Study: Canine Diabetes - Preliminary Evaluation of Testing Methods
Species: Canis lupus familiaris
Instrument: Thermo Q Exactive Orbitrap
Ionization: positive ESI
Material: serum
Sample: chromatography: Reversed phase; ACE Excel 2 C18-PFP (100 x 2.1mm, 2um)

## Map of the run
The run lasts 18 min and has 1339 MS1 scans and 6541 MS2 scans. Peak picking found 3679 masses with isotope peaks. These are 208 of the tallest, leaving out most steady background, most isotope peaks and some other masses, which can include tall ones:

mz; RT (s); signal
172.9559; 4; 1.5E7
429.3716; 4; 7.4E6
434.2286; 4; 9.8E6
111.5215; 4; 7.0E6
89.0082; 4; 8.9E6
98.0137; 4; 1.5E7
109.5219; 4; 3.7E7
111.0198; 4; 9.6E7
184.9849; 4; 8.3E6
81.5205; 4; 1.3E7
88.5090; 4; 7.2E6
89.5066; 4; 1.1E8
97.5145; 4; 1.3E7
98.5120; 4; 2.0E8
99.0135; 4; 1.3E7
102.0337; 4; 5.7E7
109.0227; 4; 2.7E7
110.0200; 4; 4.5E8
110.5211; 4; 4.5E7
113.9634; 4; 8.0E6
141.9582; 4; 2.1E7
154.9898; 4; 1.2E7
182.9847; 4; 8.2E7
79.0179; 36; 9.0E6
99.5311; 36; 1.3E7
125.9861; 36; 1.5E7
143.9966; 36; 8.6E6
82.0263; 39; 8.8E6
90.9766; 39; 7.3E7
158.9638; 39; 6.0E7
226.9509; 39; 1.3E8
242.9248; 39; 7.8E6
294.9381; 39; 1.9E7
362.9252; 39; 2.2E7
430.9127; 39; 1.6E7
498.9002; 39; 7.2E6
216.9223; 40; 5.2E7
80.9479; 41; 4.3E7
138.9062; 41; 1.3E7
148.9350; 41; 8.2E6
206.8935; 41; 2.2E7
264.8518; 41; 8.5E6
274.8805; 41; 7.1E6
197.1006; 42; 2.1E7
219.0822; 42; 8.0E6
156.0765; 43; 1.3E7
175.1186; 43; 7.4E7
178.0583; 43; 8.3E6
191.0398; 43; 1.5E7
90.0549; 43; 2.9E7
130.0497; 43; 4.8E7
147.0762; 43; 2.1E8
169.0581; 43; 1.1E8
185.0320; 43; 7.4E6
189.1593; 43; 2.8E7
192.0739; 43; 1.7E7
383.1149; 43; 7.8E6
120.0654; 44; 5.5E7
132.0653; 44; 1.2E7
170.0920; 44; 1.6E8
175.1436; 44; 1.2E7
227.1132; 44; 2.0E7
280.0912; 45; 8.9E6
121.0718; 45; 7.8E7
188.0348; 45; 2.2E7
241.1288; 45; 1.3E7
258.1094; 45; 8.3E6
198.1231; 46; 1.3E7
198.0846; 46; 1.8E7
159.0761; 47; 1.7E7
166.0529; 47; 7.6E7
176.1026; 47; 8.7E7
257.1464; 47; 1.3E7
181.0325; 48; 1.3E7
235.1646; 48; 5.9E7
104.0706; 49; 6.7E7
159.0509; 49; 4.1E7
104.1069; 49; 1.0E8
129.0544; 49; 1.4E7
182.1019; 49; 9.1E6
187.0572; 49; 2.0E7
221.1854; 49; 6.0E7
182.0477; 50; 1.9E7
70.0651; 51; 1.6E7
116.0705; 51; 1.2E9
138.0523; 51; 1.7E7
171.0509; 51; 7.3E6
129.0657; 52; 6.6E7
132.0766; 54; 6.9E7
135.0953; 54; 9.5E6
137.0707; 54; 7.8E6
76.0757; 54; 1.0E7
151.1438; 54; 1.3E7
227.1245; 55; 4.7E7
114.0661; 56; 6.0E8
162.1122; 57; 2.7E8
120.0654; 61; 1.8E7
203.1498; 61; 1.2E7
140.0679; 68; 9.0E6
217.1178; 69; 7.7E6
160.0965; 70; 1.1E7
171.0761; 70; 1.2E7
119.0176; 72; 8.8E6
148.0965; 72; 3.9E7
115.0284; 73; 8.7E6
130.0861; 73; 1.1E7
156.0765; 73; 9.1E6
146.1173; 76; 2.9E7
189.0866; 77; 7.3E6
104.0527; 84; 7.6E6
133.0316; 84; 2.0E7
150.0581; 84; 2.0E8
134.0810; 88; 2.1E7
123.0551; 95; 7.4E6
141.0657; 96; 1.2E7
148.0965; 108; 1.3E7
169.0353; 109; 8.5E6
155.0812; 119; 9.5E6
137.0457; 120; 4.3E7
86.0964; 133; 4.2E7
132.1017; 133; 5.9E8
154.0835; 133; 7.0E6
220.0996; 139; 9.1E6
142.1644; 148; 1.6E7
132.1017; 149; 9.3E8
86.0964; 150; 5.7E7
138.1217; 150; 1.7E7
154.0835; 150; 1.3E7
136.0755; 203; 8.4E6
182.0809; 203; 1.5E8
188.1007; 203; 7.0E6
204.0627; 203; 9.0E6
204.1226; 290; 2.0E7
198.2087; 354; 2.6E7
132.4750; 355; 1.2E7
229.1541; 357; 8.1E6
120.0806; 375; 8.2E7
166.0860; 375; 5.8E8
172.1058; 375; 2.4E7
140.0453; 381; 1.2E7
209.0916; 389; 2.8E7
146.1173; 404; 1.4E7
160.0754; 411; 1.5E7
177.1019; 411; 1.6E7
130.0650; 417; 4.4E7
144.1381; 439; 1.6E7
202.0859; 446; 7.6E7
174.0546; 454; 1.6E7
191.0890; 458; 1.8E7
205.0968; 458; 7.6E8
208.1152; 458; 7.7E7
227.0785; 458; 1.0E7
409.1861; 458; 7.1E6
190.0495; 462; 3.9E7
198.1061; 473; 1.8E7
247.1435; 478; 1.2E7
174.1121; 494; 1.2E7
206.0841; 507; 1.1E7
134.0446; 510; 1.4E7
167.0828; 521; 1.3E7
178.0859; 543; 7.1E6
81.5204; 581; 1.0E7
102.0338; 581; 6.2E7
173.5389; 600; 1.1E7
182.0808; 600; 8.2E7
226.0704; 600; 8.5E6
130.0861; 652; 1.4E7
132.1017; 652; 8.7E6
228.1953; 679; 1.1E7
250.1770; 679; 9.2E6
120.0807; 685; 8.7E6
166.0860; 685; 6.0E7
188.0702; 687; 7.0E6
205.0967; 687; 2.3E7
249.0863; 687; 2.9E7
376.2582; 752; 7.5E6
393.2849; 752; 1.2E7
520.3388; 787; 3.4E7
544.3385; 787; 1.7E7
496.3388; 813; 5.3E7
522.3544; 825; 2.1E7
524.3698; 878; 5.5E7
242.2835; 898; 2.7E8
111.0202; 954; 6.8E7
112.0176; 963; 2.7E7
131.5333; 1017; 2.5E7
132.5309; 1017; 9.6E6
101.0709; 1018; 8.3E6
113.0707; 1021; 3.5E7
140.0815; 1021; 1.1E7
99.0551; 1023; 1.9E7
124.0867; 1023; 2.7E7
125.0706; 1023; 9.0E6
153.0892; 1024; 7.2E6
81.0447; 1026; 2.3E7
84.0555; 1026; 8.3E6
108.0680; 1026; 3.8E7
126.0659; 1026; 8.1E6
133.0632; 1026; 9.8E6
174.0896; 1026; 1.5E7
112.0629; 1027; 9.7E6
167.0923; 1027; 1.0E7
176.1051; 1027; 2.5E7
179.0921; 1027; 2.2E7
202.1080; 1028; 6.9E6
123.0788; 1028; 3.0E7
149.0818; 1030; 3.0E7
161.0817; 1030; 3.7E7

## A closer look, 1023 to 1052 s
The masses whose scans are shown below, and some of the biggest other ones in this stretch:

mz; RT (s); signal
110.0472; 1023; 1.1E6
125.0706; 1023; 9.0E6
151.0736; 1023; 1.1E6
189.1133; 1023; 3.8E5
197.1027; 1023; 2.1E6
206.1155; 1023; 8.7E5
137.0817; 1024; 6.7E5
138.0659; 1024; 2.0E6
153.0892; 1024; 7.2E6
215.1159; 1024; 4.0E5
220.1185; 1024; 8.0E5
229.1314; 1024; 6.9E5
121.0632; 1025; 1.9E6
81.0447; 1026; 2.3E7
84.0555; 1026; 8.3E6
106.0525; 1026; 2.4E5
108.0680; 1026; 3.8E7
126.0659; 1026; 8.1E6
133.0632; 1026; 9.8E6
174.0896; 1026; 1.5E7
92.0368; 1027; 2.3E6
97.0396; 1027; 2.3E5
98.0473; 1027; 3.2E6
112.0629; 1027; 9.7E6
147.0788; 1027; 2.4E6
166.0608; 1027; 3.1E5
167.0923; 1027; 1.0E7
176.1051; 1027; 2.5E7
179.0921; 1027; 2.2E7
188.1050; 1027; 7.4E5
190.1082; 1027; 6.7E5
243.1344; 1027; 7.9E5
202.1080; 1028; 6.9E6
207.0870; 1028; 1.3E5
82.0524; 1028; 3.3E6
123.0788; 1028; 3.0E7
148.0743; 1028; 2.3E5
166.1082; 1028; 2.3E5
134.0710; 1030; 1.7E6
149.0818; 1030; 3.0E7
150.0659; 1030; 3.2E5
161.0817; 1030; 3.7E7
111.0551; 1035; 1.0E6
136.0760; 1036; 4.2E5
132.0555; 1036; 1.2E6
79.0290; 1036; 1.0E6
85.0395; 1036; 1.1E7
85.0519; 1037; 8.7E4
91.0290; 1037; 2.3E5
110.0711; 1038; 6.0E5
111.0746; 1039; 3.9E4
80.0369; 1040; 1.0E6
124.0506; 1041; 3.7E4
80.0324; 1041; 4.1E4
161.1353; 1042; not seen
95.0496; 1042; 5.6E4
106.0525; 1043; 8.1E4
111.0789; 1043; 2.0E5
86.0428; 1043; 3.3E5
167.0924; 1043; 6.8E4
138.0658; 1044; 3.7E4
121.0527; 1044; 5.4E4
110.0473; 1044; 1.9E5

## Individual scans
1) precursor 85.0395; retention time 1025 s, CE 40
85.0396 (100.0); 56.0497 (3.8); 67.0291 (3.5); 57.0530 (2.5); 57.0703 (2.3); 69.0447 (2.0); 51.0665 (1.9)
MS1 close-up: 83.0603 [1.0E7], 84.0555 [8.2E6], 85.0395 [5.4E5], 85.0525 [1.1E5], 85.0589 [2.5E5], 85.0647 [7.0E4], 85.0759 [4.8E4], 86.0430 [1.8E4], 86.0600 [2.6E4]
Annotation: Best ion formula, uncertain: C3H5N2O+. A better scan would help confirm this.

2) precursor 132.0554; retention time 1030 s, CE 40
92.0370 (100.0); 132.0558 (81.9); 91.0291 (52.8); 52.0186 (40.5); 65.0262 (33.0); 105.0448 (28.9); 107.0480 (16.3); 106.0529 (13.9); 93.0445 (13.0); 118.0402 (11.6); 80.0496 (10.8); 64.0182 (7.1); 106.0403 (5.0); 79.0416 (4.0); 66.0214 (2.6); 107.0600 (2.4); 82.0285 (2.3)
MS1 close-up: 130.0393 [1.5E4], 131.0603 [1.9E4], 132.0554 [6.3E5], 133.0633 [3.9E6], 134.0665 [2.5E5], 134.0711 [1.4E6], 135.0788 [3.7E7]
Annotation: The ion is C7H6N3+. Estimated probability 1.00.
Peak formulas, by exact mass: 132.0558 = C7H6N3+ (precursor) | 118.0402 = C6H4N3+ (loss of CH2) | 107.0480 = C5H5N3+• | 106.0529 = C6H6N2+• | 106.0403 = C5H4N3+ (loss of C2H2) | 105.0448 = C6H5N2+ (loss of HCN) | 93.0445 = C5H5N2+ (loss of C2HN) | 92.0370 = C5H4N2+• | 91.0291 = C5H3N2+ (loss of C2H3N) | 65.0262 = C4H3N+• | 64.0182 = C4H2N+ (loss of C3H4N2) | 52.0186 = C3H2N+ (loss of C4H4N2)

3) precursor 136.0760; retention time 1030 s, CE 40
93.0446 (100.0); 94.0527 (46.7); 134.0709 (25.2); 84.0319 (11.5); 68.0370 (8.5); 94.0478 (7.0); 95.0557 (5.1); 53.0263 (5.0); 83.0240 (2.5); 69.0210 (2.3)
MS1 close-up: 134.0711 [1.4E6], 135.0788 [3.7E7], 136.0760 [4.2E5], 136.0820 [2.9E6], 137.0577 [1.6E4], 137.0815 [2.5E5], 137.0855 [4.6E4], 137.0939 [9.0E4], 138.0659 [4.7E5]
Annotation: No confident formula. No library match. The spectrum may be mixed.

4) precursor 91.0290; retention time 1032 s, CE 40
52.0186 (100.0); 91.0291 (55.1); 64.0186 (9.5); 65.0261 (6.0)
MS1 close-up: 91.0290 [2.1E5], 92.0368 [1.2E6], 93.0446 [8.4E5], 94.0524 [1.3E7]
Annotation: Best ion formula, uncertain: C5H3N2+. May be an in-source fragment. Estimated probability 0.82.
Peak formulas, by exact mass: 91.0291 = C5H3N2+ (precursor) | 64.0186 = C4H2N+ (loss of HCN) | 52.0186 = C3H2N+ (loss of C2HN)

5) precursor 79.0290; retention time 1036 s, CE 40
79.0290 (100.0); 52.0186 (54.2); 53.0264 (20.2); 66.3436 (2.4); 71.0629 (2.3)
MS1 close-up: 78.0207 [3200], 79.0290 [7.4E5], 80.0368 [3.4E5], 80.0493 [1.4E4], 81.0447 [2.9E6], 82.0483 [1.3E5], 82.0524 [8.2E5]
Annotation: C4H3N2+; most likely C4H2N2 as [M+H]+. No structure assigned. Estimated probability 0.85.
Peak formulas, by exact mass: 79.0290 = C4H3N2+ (precursor) | 52.0186 = C3H2N+ (loss of HCN)

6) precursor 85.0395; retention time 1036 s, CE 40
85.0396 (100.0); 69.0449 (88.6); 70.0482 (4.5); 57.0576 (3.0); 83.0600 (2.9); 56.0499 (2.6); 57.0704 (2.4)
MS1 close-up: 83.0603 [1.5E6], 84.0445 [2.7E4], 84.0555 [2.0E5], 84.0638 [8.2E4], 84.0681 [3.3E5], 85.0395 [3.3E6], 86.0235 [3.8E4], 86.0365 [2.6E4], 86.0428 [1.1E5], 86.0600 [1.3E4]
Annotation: Best ion formula, uncertain: C3H5N2O+.

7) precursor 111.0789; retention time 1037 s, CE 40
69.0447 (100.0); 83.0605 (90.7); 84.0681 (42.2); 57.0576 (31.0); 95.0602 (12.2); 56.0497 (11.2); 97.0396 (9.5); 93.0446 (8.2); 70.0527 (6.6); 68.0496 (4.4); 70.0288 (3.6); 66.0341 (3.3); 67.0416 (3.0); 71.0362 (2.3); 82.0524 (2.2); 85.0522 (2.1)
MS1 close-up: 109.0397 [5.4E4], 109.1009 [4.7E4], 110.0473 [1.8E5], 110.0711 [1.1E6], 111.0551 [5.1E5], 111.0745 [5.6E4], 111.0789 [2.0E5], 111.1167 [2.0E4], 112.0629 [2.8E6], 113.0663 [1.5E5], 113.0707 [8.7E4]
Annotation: Mass differences fit HCN to 84.0681. No confident formula. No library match. The spectrum may be mixed.

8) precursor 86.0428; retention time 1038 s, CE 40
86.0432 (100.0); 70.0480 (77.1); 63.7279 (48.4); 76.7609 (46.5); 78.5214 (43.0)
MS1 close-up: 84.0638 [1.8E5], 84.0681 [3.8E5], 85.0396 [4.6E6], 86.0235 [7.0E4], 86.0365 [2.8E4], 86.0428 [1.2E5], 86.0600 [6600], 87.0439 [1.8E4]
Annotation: The ion is C3H5N2O+. What was isolated is the M+1 isotope of that ion.

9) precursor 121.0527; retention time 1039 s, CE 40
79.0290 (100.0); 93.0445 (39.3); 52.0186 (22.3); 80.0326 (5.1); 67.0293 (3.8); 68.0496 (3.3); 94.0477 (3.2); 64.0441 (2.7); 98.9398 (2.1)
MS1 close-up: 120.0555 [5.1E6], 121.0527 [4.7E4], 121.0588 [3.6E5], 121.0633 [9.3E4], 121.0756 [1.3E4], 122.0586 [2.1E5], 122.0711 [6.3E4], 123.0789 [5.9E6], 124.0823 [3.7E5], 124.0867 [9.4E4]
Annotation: No confident formula. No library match. The spectrum may be mixed.

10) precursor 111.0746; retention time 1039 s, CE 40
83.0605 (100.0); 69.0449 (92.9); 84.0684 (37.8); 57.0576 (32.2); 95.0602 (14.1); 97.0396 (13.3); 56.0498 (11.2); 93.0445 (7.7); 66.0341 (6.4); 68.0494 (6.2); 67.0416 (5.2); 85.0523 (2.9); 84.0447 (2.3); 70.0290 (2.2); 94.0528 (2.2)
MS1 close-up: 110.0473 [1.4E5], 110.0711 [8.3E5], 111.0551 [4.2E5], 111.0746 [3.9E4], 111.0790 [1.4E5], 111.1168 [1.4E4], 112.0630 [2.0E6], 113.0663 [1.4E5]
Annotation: C5H8N3+; most likely C5H7N3 as [M+H]+. No structure assigned. What was isolated is the M+1 isotope of that ion. Estimated probability 0.86. The spectrum may be mixed.

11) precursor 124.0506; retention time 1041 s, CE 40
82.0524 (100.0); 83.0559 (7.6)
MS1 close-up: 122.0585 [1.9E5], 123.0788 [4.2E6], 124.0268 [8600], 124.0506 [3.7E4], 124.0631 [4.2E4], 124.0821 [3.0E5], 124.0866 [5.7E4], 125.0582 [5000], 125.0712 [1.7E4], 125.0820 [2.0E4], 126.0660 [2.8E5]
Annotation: Best ion formula, uncertain: C5H6N3O+. Estimated probability 0.52. The spectrum may be mixed.

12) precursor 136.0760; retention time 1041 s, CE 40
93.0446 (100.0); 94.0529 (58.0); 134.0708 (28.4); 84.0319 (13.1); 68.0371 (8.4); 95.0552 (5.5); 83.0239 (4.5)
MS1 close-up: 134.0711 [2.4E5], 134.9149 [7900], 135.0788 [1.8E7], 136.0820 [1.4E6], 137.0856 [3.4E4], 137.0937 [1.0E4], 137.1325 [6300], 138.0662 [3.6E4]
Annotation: No confident formula. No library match. The spectrum may be mixed.

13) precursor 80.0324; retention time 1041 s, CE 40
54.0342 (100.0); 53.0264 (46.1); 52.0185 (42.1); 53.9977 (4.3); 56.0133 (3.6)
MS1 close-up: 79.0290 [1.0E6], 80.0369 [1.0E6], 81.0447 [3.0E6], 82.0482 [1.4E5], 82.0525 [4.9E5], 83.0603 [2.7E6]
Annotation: The ion is C4H3N2+. What was isolated is the M+1 isotope of that ion. The spectrum may be mixed.

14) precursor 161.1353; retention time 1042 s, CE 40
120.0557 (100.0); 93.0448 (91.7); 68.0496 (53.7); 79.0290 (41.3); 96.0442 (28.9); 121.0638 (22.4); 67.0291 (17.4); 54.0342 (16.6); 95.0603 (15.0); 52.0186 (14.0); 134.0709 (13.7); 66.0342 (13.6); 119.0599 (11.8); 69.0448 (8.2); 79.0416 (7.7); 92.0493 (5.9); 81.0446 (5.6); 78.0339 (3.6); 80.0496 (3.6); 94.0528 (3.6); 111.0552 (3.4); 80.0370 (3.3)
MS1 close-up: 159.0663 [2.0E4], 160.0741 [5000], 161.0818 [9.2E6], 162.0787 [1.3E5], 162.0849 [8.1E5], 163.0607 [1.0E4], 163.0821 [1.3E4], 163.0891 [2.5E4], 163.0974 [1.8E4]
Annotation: No confident formula. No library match. The spectrum may be mixed.

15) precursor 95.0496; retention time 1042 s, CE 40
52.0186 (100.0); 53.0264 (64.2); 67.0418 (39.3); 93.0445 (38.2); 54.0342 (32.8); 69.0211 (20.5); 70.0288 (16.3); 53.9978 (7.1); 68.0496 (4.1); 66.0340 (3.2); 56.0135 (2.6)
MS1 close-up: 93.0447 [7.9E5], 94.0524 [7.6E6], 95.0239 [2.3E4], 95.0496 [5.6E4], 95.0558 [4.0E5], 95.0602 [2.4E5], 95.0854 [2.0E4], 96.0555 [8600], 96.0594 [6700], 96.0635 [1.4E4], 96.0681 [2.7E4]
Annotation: No confident formula. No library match. The spectrum may be mixed.

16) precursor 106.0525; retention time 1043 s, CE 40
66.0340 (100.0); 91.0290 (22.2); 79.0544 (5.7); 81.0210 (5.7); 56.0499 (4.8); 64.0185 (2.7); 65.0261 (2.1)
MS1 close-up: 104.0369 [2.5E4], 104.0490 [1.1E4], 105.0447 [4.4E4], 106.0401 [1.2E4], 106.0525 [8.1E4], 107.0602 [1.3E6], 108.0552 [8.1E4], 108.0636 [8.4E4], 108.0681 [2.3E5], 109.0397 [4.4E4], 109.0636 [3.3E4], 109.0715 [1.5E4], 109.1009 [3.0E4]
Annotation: No confident formula. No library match.

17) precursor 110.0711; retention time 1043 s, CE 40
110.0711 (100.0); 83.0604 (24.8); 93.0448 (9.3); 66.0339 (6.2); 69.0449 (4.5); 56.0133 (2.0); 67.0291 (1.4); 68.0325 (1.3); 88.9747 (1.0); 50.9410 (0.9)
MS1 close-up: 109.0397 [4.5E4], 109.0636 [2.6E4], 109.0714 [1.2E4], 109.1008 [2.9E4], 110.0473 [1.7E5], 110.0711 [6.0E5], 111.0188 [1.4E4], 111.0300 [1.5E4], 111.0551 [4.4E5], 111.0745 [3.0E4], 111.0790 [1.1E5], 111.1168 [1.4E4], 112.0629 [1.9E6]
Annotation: The ion is C5H8N3+. Estimated probability 1.00.
Peak formulas, by exact mass: 110.0711 = C5H8N3+ (precursor) | 93.0448 = C5H5N2+ (loss of NH3) | 83.0604 = C4H7N2+ (loss of HCN) | 69.0449 = C3H5N2+ (loss of C2H3N) | 67.0291 = C3H3N2+ (loss of C2H5N) | 66.0339 = C4H4N+ (loss of CH4N2)

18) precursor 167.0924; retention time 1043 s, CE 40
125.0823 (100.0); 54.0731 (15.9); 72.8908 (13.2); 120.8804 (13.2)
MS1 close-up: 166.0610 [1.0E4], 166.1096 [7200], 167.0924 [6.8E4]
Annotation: C7H11N4O+; most likely C7H10N4O as [M+H]+. No structure assigned. Estimated probability 0.85.
Candidates for C7H10N4O [M+H]+, with the chance of each: CC(=O)Nc1nnc(C)c(C)n1 (in silico) (0.10) | CC(=O)Nc1ncc(C)c(N)n1 (in silico) (0.06) | other (0.84)
Peak formulas, by exact mass: 125.0823 = C5H9N4+ (loss of C2H2O)

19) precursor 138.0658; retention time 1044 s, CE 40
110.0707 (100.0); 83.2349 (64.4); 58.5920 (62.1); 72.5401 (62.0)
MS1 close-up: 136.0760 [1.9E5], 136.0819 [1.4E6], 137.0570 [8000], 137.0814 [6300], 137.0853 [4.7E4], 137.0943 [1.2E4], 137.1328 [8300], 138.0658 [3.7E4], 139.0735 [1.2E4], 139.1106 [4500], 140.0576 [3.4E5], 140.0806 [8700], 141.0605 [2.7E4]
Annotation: Best ion formula, uncertain: C6H8N3O+. Another ion of the same compound would help confirm this. Much of the strong signal is not assigned to this ion.

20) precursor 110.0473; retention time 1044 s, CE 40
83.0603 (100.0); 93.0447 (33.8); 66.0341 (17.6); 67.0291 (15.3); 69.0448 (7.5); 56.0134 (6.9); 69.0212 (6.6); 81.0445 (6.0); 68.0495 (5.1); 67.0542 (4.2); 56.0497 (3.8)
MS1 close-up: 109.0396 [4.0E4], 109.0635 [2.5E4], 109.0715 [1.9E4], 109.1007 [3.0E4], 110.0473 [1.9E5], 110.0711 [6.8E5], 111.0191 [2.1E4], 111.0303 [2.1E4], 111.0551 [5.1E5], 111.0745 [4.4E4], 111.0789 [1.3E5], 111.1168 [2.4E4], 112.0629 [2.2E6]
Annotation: No confident formula. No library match. The spectrum may be mixed.

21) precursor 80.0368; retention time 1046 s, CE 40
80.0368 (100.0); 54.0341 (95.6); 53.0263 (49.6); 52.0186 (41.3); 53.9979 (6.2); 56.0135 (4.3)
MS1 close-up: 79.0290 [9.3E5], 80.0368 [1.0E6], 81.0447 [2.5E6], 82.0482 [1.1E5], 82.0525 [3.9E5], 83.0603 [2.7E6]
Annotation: Mass differences fit HCN to 53.0263. No confident formula. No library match.

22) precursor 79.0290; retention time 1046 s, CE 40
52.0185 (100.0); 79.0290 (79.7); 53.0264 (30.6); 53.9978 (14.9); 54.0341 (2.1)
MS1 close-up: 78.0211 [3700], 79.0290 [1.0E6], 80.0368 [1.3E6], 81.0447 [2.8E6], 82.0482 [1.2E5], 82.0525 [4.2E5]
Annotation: C4H3N2+; most likely C4H2N2 as [M+H]+. No structure assigned. A better scan would help confirm this. Estimated probability 0.79.
Peak formulas, by exact mass: 79.0290 = C4H3N2+ (precursor) | 52.0185 = C3H2N+ (loss of HCN)

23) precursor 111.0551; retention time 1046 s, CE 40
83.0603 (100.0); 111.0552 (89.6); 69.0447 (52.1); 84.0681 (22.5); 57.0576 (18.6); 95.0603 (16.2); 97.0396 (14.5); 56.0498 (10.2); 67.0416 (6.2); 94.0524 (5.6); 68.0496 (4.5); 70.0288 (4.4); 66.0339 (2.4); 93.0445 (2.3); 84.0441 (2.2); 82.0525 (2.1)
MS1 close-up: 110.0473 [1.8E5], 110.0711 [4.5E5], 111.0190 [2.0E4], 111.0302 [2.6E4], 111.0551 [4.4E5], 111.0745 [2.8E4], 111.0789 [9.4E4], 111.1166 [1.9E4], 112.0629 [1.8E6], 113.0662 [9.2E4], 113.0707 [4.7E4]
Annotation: The ion is C5H7N2O+. Estimated probability 1.00.
Candidates, with the chance of each: 1-methylpyrimidin-1-ium-5-ol, C[n+]1cncc(O)c1 as [M]+ (0.08) | 4-methyl-1H-pyrazin-4-ium-2-one, C[n+]1ccnc([O-])c1 as [M]+ (0.05) | other (0.87)
Peak formulas, by exact mass: 111.0552 = C5H7N2O+ (precursor) | 97.0396 = C4H5N2O+ (loss of CH2) | 83.0603 = C4H7N2+ (loss of CO) | 70.0288 = C3H4NO+ (loss of C2H3N) | 69.0447 = C3H5N2+ (loss of C2H2O) | 68.0496 = C4H6N+ (loss of HNCO) | 56.0498 = C3H6N+ (loss of C2HNO)

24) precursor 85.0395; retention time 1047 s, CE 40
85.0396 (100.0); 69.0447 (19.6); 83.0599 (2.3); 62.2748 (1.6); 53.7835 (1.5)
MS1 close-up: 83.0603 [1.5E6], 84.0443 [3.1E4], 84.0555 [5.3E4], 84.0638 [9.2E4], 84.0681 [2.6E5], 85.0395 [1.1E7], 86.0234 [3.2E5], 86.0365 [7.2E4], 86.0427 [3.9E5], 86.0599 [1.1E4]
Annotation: C3H5N2O+; most likely C3H4N2O as [M+H]+. No structure assigned.

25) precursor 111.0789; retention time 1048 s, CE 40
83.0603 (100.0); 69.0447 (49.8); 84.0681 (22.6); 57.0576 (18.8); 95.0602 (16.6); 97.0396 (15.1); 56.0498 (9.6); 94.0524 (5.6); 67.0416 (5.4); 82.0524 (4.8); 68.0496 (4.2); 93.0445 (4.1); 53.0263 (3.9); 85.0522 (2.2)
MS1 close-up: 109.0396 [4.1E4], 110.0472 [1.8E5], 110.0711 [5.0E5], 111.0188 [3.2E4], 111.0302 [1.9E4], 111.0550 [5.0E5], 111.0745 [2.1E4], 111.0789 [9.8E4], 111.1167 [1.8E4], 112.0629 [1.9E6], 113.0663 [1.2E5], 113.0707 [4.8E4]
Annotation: No confident formula. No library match. The spectrum may be mixed.

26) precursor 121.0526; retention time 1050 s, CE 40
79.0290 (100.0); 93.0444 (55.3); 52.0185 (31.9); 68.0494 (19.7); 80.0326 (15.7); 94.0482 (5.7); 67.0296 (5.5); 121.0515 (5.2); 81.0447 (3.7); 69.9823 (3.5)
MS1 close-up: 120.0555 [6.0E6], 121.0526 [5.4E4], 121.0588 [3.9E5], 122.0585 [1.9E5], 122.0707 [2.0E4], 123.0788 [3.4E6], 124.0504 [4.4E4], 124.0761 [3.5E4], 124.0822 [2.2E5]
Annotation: No confident formula. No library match. The spectrum may be mixed.

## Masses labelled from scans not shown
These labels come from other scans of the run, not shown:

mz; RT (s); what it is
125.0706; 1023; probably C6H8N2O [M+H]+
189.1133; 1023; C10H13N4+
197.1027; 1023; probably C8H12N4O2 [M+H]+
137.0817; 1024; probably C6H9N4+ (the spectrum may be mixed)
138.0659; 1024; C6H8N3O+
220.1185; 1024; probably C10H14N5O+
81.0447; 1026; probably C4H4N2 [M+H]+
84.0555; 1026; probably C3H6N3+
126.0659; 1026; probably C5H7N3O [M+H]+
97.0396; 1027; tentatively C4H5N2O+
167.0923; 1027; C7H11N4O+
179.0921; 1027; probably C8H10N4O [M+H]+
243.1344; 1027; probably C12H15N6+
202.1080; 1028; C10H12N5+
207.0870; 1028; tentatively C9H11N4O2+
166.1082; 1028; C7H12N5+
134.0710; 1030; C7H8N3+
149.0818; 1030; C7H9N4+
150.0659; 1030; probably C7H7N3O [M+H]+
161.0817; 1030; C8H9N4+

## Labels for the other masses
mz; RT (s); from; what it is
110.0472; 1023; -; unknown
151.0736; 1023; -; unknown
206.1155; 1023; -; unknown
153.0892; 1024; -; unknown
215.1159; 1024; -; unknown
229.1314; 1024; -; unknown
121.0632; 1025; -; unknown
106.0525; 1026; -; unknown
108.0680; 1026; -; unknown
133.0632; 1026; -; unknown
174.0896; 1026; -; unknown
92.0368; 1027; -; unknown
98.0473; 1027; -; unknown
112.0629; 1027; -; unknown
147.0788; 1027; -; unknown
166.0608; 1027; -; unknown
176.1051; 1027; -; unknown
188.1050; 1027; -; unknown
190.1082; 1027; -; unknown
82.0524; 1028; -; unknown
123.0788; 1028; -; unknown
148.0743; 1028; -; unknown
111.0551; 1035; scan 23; C5H7N2O+
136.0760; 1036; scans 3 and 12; unknown
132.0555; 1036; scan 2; C7H6N3+
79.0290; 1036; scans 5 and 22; probably C4H2N2 [M+H]+
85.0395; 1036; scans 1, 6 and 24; probably C3H4N2O [M+H]+
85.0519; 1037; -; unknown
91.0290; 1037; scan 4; tentatively C5H3N2+
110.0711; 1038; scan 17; C5H8N3+
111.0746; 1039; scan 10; perhaps an isotope peak of C5H8N3+
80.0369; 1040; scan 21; unknown
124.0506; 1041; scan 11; tentatively C5H6N3O+ (the spectrum may be mixed)
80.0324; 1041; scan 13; perhaps an isotope peak of C4H3N2+
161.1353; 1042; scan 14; unknown
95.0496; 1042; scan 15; unknown
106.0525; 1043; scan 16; unknown
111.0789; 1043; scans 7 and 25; unknown
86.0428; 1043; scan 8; perhaps an isotope peak of C3H5N2O+
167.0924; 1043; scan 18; probably C7H10N4O [M+H]+
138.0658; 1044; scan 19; tentatively C6H8N3O+ (the spectrum may be mixed)
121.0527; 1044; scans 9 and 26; unknown
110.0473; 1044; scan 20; unknown